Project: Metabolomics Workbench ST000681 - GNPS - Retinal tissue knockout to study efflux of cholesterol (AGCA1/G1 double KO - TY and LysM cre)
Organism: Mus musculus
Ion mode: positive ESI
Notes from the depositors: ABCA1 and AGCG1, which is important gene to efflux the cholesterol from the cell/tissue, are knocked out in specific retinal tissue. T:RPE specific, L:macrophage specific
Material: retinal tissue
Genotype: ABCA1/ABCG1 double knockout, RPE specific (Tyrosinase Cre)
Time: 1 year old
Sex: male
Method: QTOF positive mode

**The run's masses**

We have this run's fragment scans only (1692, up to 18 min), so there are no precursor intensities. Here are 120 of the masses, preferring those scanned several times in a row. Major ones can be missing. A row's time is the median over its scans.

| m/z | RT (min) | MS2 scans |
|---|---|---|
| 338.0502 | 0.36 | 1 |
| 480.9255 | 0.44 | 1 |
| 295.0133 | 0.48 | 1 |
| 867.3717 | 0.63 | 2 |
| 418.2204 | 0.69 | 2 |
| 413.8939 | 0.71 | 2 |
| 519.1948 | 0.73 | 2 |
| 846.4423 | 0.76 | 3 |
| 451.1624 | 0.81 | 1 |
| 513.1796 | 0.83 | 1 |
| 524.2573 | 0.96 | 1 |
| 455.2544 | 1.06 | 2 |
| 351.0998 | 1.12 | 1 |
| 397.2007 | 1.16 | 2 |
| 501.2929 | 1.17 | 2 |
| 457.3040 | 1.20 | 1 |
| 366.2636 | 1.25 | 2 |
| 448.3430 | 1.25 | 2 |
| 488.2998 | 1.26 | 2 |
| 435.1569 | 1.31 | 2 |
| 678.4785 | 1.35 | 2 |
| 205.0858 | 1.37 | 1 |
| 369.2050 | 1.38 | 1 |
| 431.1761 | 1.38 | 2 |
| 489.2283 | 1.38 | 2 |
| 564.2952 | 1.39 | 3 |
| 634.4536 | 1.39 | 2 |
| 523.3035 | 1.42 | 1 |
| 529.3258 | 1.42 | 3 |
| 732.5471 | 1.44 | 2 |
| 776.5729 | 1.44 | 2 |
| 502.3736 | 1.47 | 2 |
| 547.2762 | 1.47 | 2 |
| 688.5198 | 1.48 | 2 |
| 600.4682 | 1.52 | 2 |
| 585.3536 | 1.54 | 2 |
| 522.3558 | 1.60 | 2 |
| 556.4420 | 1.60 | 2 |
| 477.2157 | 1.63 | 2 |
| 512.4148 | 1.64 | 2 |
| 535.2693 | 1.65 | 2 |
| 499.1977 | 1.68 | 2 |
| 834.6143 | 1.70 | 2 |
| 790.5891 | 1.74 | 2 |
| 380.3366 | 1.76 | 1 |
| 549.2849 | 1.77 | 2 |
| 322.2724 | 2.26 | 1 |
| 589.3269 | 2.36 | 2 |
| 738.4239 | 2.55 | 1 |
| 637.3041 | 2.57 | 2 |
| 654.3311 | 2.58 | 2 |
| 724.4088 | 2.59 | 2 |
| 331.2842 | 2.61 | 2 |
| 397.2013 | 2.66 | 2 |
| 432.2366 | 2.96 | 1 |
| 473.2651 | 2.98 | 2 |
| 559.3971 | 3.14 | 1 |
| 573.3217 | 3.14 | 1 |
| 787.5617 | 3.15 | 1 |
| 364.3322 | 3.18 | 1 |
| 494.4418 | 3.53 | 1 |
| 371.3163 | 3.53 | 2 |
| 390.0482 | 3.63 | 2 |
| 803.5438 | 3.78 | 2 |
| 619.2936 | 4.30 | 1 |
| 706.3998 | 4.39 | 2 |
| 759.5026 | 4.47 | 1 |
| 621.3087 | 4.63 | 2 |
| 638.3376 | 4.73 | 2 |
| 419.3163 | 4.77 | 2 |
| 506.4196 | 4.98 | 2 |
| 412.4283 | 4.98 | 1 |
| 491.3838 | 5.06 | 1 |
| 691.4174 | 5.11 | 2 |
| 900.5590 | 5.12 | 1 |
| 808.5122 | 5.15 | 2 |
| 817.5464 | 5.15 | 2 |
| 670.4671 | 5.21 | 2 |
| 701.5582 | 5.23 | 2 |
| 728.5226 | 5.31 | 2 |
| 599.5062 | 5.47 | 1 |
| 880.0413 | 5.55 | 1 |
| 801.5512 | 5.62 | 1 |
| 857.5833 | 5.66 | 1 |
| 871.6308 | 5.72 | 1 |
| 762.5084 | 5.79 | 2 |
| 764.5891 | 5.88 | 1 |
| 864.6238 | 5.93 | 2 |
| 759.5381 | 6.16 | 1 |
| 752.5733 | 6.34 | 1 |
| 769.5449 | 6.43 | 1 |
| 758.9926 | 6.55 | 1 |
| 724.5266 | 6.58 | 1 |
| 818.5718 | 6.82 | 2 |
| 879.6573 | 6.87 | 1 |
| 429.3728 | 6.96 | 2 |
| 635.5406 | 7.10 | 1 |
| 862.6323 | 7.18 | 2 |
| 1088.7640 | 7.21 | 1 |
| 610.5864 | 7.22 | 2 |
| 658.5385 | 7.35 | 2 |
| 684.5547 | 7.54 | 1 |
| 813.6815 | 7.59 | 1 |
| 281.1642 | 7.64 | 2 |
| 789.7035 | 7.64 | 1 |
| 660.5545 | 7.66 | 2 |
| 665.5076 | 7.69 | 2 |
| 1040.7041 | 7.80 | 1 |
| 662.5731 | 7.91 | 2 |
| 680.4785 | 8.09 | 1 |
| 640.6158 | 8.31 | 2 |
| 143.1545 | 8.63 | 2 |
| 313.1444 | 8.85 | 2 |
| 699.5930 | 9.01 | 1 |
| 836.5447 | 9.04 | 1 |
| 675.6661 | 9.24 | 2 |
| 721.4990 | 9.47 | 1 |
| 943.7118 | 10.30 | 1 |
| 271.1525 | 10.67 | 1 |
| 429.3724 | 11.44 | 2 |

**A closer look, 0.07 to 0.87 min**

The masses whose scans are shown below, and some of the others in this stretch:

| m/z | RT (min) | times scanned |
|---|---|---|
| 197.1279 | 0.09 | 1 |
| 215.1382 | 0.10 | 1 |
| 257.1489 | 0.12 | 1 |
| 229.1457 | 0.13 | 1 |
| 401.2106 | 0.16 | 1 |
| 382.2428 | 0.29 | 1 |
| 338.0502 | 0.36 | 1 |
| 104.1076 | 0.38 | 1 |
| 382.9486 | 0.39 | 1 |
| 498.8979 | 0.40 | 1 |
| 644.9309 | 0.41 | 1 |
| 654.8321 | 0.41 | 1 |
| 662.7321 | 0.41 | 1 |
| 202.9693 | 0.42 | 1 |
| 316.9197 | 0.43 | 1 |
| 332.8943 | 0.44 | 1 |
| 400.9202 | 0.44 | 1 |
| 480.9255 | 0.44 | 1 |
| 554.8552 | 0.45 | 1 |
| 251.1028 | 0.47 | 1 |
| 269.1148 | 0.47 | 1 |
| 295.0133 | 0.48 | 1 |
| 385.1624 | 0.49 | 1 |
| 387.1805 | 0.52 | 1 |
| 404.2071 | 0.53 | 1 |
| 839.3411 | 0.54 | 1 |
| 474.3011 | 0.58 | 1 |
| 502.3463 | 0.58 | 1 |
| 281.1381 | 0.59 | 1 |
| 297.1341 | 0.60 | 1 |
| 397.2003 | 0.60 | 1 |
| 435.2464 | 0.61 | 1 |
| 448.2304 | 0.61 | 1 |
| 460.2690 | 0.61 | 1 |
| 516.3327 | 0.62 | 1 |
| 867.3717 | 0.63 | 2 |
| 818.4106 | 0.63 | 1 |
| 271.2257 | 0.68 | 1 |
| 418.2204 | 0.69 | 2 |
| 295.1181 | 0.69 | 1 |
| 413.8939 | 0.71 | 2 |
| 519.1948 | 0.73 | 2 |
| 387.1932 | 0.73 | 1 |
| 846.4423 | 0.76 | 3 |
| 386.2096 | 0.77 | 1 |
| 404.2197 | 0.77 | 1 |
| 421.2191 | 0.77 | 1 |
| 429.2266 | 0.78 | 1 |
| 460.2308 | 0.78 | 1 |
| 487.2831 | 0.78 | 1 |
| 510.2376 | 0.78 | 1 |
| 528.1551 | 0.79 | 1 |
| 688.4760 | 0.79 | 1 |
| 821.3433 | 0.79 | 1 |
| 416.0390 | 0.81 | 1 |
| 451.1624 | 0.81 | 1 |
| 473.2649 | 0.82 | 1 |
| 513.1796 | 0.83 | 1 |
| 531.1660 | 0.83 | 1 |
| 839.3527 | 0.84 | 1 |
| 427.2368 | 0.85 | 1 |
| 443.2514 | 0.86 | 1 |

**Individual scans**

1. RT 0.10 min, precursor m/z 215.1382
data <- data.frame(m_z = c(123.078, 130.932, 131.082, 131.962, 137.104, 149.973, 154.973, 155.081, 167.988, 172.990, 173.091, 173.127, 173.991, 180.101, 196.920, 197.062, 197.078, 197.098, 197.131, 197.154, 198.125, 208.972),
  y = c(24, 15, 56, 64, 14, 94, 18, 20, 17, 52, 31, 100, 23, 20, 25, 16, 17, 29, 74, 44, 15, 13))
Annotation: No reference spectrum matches. No formula scored well. Precursor loses H2O + NH3 to 180.101, C2H2O to 173.127, C3H6 to 173.091.

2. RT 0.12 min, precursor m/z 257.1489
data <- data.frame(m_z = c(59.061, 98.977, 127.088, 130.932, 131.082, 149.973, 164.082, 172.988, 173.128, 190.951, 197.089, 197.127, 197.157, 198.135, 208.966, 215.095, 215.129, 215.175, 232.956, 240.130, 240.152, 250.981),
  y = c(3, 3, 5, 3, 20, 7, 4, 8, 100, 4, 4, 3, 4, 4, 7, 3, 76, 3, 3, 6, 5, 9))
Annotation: Tentative composition C15H22NaO2+. Another ion of the same compound would help confirm this. Some main peaks are unassigned, so the spectrum may be mixed.

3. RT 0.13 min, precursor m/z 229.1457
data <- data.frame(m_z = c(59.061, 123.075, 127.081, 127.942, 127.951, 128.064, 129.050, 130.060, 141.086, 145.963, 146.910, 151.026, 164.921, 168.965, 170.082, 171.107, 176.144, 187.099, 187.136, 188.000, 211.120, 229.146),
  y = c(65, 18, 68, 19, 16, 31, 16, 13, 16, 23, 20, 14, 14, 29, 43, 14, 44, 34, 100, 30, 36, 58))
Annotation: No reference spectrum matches. No formula scored well. Precursor loses C2H2O to 187.136, C3H6 to 187.099. By mass alone: 59.061 C2H7N2+.

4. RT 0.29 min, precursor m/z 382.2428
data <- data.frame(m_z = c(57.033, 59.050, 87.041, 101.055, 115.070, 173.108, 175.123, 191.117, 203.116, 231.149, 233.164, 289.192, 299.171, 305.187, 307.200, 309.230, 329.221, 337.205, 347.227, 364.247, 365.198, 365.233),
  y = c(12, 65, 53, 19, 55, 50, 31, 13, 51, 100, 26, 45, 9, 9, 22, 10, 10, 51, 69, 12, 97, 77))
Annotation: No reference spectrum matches. No formula scored well. By mass alone: 59.050 C3H7O+, 57.033 C3H5O+.

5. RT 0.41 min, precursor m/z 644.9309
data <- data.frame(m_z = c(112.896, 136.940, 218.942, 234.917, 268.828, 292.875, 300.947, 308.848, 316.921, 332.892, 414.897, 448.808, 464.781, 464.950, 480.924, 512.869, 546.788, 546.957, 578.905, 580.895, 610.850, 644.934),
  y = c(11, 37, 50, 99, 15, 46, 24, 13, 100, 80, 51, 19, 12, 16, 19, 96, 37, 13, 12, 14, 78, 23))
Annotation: Likely inorganic or metal-containing ion. Estimated probability 0.80.

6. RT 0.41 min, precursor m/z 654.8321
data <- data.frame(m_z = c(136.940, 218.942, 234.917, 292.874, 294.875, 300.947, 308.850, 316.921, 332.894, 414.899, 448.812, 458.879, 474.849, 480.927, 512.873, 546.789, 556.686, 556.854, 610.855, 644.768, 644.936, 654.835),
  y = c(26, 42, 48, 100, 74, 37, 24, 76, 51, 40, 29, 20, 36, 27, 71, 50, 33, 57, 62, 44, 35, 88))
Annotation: Likely inorganic or metal-containing ion. Estimated probability 0.80.

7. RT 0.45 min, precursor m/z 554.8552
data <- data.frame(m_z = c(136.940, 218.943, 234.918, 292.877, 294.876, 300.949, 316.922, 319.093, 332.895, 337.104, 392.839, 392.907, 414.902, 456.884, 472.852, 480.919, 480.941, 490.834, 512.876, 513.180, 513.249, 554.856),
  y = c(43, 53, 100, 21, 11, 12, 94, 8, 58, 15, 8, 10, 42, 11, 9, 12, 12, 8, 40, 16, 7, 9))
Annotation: Likely inorganic or metal-containing ion. Estimated probability 0.80.

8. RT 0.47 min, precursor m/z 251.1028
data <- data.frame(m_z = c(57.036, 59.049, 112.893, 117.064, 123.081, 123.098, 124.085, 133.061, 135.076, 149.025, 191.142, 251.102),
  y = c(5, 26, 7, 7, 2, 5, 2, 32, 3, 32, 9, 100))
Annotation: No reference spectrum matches. Candidate ion formulas, none certain: C12H15N2O4+ 0.84. Top candidate: [M+H]+ of C12H14N2O4. Assuming C12H15N2O4+: peaks explained: 149.025 C8H5O3+, 135.076 C4H11N2O3+, 133.061 C4H9N2O3+, 123.081 C8H11O+, 59.049 C3H7O+.

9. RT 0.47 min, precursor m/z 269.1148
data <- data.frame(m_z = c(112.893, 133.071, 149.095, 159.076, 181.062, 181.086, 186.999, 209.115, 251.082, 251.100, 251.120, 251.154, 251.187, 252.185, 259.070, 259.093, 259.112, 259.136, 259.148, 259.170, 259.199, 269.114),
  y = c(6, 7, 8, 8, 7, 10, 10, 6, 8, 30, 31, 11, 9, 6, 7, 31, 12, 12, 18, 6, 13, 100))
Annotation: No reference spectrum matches. No formula scored well.

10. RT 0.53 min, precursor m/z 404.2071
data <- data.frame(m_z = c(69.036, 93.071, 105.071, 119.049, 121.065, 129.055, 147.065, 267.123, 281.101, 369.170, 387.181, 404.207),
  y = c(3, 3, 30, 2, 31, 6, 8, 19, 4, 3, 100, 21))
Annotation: Ion C22H30NO6+, likely [M+NH4]+ of C22H26O6; structure open. Estimated probability 0.99.
Peaks:
404.207 C22H30NO6+ precursor
387.181 C22H27O6+ loss of NH3
267.123 C14H19O5+
147.065 C6H11O4+
129.055 C6H9O3+
121.065 C8H9O+
105.071 C8H9+
Chance of each structure for C22H26O6 [M+NH4]+:
47% Cc1ccc(C2OC3COC(c4ccc(C)cc4)OC3C(C(O)CO)O2)cc1
6% Cc1cccc(C2OC3COC(c4cccc(C)c4)OC3C(C(O)CO)O2)c1
5% Cc1ccccc1C1OC2COC(c3ccccc3C)OC2C(C(O)CO)O1
4% Cc1ccc(C2OCC(C3OC(c4ccc(C)cc4)OC3C(O)CO)O2)cc1
38% not listed

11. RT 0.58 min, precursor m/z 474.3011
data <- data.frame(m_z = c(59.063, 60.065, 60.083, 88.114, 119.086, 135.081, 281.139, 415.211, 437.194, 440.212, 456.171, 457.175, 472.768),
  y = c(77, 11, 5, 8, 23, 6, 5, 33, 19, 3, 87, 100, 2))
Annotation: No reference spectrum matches. No formula scored well. By mass alone: 119.086 C9H11+, 88.114 C5H14N+.

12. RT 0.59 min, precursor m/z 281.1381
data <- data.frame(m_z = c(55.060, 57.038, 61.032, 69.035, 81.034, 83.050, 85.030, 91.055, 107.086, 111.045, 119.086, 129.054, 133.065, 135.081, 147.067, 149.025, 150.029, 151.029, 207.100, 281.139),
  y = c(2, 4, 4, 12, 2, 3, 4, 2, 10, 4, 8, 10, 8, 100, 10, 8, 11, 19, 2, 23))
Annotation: Ion C15H21O5+, likely [M+H]+ of C15H20O5; structure open. Estimated probability 0.74.
Peaks:
281.139 C15H21O5+ precursor
149.025 C8H5O3+
135.081 C9H11O+
133.065 C9H9O+
129.054 C6H9O3+
119.086 C9H11+
107.086 C8H11+
69.035 C4H5O+

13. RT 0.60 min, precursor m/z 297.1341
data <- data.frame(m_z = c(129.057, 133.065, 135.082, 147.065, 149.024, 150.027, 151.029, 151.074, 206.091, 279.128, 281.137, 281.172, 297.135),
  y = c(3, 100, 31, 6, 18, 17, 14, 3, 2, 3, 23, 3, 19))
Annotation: Ion C15H21O6+, likely [M+H]+ of C15H20O6; structure open. This scan alone may not settle the call. Estimated probability 0.88.
Peaks:
297.135 C15H21O6+ precursor
149.024 C8H5O3+
147.065 C6H11O4+
135.082 C9H11O+
133.065 C9H9O+

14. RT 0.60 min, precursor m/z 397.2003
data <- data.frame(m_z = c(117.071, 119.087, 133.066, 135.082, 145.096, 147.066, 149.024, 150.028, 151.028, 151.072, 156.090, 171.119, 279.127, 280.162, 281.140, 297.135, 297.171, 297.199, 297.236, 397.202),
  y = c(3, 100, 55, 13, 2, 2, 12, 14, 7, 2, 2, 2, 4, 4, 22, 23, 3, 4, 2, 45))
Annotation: Tentative composition C24H29O5+. Estimated probability 0.72.
Peaks:
397.202 C24H29O5+ precursor
281.140 C15H21O5+
149.024 C8H5O3+
135.082 C9H11O+
133.066 C9H9O+
119.087 C9H11+
Chance of each structure for C24H30O6 [M+H-H2O]+:
8% Cc1cc(C)cc(C2OC3COC(c4cc(C)cc(C)c4)OC3C(C(O)CO)O2)c1
8% CCc1ccc(C2OC3COC(c4ccc(CC)cc4)OC3C(C(O)CO)O2)cc1
5% Dimethyldibenzylidene sorbitol, Cc1ccc(C2OC3COC(c4ccc(C)c(C)c4)OC3C(C(O)CO)O2)cc1C
79% not listed

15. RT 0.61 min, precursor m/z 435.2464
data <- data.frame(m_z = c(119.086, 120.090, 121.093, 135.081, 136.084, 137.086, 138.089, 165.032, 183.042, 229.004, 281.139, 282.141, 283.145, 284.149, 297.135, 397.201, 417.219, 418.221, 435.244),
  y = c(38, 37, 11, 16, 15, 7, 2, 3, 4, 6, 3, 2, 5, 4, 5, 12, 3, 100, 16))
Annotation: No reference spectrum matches. No formula scored well. Precursor loses NH3 to 418.221. By mass alone: 119.086 C9H11+.

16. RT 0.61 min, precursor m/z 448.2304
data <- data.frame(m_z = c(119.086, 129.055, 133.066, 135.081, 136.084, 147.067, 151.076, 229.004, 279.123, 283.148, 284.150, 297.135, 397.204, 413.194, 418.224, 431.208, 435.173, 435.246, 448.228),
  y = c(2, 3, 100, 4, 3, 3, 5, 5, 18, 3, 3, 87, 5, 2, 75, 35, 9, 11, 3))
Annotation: Tentative composition C24H34NO7+. This scan alone may not settle the call. Estimated probability 0.78.
Peaks:
431.208 C24H31O7+ loss of NH3
418.224 C23H32NO6+ loss of CH2O
297.135 C15H21O6+
279.123 C15H19O5+
151.076 C9H11O2+
135.081 C9H11O+
133.066 C9H9O+

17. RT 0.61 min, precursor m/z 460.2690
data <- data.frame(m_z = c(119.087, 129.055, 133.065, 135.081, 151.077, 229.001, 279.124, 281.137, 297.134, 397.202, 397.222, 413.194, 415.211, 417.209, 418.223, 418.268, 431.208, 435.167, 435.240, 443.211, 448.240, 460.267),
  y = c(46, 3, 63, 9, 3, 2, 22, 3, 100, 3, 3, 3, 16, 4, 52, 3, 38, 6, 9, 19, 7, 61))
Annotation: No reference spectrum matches. Candidate ion formulas, none certain: C26H38NO6+ 0.32. Precursor loses C3H6 to 418.223, C2H7N to 415.211. By mass alone: 119.087 C9H11+.

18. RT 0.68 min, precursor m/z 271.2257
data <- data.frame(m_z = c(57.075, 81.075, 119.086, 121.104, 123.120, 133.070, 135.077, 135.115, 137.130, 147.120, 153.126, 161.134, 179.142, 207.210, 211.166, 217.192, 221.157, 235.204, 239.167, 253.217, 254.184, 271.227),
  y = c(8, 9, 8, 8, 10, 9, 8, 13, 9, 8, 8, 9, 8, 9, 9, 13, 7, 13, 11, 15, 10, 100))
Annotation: Tentative composition C16H31O3+.

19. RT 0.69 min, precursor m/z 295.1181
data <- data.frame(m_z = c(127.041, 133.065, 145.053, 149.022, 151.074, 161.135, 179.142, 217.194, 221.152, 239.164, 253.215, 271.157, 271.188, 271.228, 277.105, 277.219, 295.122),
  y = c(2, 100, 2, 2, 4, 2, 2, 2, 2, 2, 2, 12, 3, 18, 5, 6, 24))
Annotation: Ion C15H19O6+, likely [M+H]+ of C15H18O6; structure open. Estimated probability 0.70.
Peaks:
277.105 C15H17O5+ loss of H2O
133.065 C9H9O+

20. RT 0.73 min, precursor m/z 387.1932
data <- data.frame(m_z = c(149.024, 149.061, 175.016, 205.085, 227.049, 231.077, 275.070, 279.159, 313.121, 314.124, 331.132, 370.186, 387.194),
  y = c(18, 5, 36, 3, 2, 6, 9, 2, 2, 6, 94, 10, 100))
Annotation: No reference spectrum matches. Candidate ion formulas, none certain: C19H32O6P+ 0.40; C21H27N2O5+ 0.08. Precursor loses C4H8 to 331.132.

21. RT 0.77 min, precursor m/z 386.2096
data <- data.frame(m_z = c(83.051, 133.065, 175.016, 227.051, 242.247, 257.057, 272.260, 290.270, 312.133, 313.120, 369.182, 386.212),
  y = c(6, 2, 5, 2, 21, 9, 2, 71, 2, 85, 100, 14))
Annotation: Tentative composition C19H33NO5P+. Estimated probability 0.57.
Peaks:
386.212 C19H33NO5P+ precursor
369.182 C19H30O5P+ loss of NH3
313.120 C15H22O5P+ loss of C4H11N
257.057 C11H14O5P+
175.016 C6H8O4P+
83.051 C5H7O+

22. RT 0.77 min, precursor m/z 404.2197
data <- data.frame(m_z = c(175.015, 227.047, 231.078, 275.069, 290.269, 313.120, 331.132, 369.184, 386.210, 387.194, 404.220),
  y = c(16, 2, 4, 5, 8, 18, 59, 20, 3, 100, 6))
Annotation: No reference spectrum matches. No formula scored well. Precursor loses NH3 to 387.194, H2O + NH3 to 369.184.

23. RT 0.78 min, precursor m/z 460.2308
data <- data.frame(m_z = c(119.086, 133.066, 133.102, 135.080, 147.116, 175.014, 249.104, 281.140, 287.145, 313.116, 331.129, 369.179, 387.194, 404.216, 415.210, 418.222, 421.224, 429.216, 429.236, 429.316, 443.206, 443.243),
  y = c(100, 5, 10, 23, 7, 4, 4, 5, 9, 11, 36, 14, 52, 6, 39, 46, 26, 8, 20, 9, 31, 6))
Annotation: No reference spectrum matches. No formula scored well. Precursor loses NH3 to 443.206, C2H2O to 418.222, CH3NO to 415.210. By mass alone: 133.102 C10H13+, 119.086 C9H11+.

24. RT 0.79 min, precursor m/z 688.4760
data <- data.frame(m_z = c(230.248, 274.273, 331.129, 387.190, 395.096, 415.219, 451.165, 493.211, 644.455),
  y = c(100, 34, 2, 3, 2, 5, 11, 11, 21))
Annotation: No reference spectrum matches. Candidate ion formulas, none certain: C40H66NO8+ 0.20.

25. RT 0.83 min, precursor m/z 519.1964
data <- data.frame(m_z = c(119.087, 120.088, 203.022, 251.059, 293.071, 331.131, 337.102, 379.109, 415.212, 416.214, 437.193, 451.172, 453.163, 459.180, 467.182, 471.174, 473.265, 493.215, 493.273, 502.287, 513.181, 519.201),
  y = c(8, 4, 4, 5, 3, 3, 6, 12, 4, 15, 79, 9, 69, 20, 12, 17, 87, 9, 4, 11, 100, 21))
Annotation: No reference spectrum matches. No formula scored well. Precursor loses C2H4O2 to 459.180. By mass alone: 119.087 C9H11+.

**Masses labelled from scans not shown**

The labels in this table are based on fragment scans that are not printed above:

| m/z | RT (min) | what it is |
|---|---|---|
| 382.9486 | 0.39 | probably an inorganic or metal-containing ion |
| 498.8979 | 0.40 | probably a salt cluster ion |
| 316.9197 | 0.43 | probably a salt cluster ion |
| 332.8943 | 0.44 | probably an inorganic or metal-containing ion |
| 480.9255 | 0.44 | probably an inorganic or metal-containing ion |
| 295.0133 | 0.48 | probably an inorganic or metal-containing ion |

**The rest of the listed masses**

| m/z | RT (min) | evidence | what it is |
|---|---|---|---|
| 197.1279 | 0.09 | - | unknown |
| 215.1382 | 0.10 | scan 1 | unknown |
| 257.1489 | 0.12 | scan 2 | tentatively C15H22NaO2+ (the spectrum may be mixed) |
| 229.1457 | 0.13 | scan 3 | unknown |
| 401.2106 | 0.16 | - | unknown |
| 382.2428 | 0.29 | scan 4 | unknown |
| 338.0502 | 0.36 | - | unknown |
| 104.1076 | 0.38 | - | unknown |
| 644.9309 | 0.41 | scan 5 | probably an inorganic or metal-containing ion |
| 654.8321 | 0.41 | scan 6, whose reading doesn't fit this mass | unknown |
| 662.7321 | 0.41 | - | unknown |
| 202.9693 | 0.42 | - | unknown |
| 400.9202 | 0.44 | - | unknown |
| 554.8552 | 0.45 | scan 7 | probably an inorganic or metal-containing ion |
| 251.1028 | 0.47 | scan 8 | unknown |
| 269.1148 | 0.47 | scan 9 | unknown |
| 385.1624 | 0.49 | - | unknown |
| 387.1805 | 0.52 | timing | probably [M+H]+ of the molecule that gives 404.2071 (C22H26O6) |
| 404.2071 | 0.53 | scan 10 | probably C22H26O6 [M+NH4]+ |
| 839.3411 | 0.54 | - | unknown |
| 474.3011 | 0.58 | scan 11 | unknown |
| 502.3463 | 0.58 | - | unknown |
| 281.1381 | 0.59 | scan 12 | probably C15H20O5 [M+H]+ |
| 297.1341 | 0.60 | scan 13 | probably C15H20O6 [M+H]+ |
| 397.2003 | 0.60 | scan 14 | tentatively C24H29O5+ |
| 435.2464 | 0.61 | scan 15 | unknown |
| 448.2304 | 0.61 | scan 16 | tentatively C24H34NO7+ |
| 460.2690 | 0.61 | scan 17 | unknown |
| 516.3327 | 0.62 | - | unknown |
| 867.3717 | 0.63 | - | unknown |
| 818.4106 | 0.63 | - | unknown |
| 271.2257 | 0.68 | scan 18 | tentatively C16H31O3+ |
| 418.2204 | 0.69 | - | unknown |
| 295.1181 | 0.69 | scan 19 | probably C15H18O6 [M+H]+ |
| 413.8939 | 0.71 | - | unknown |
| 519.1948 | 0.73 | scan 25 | unknown |
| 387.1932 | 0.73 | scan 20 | unknown |
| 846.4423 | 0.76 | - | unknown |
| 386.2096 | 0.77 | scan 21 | tentatively C19H33NO5P+ |
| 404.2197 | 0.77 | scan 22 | unknown |
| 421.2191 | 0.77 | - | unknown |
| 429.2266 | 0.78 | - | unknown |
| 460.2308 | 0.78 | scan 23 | unknown |
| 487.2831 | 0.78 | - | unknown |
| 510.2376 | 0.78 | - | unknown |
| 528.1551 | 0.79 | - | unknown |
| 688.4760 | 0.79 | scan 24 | unknown |
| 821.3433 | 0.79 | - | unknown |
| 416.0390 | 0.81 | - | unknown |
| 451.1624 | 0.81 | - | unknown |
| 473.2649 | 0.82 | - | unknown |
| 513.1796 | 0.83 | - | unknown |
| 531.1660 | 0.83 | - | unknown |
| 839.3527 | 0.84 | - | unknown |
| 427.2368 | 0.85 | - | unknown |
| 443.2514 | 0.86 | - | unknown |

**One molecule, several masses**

- At 0.53 min, 2 masses probably come from one molecule, C22H26O6: 404.2071 [M+NH4]+ and 387.1805 [M+H]+.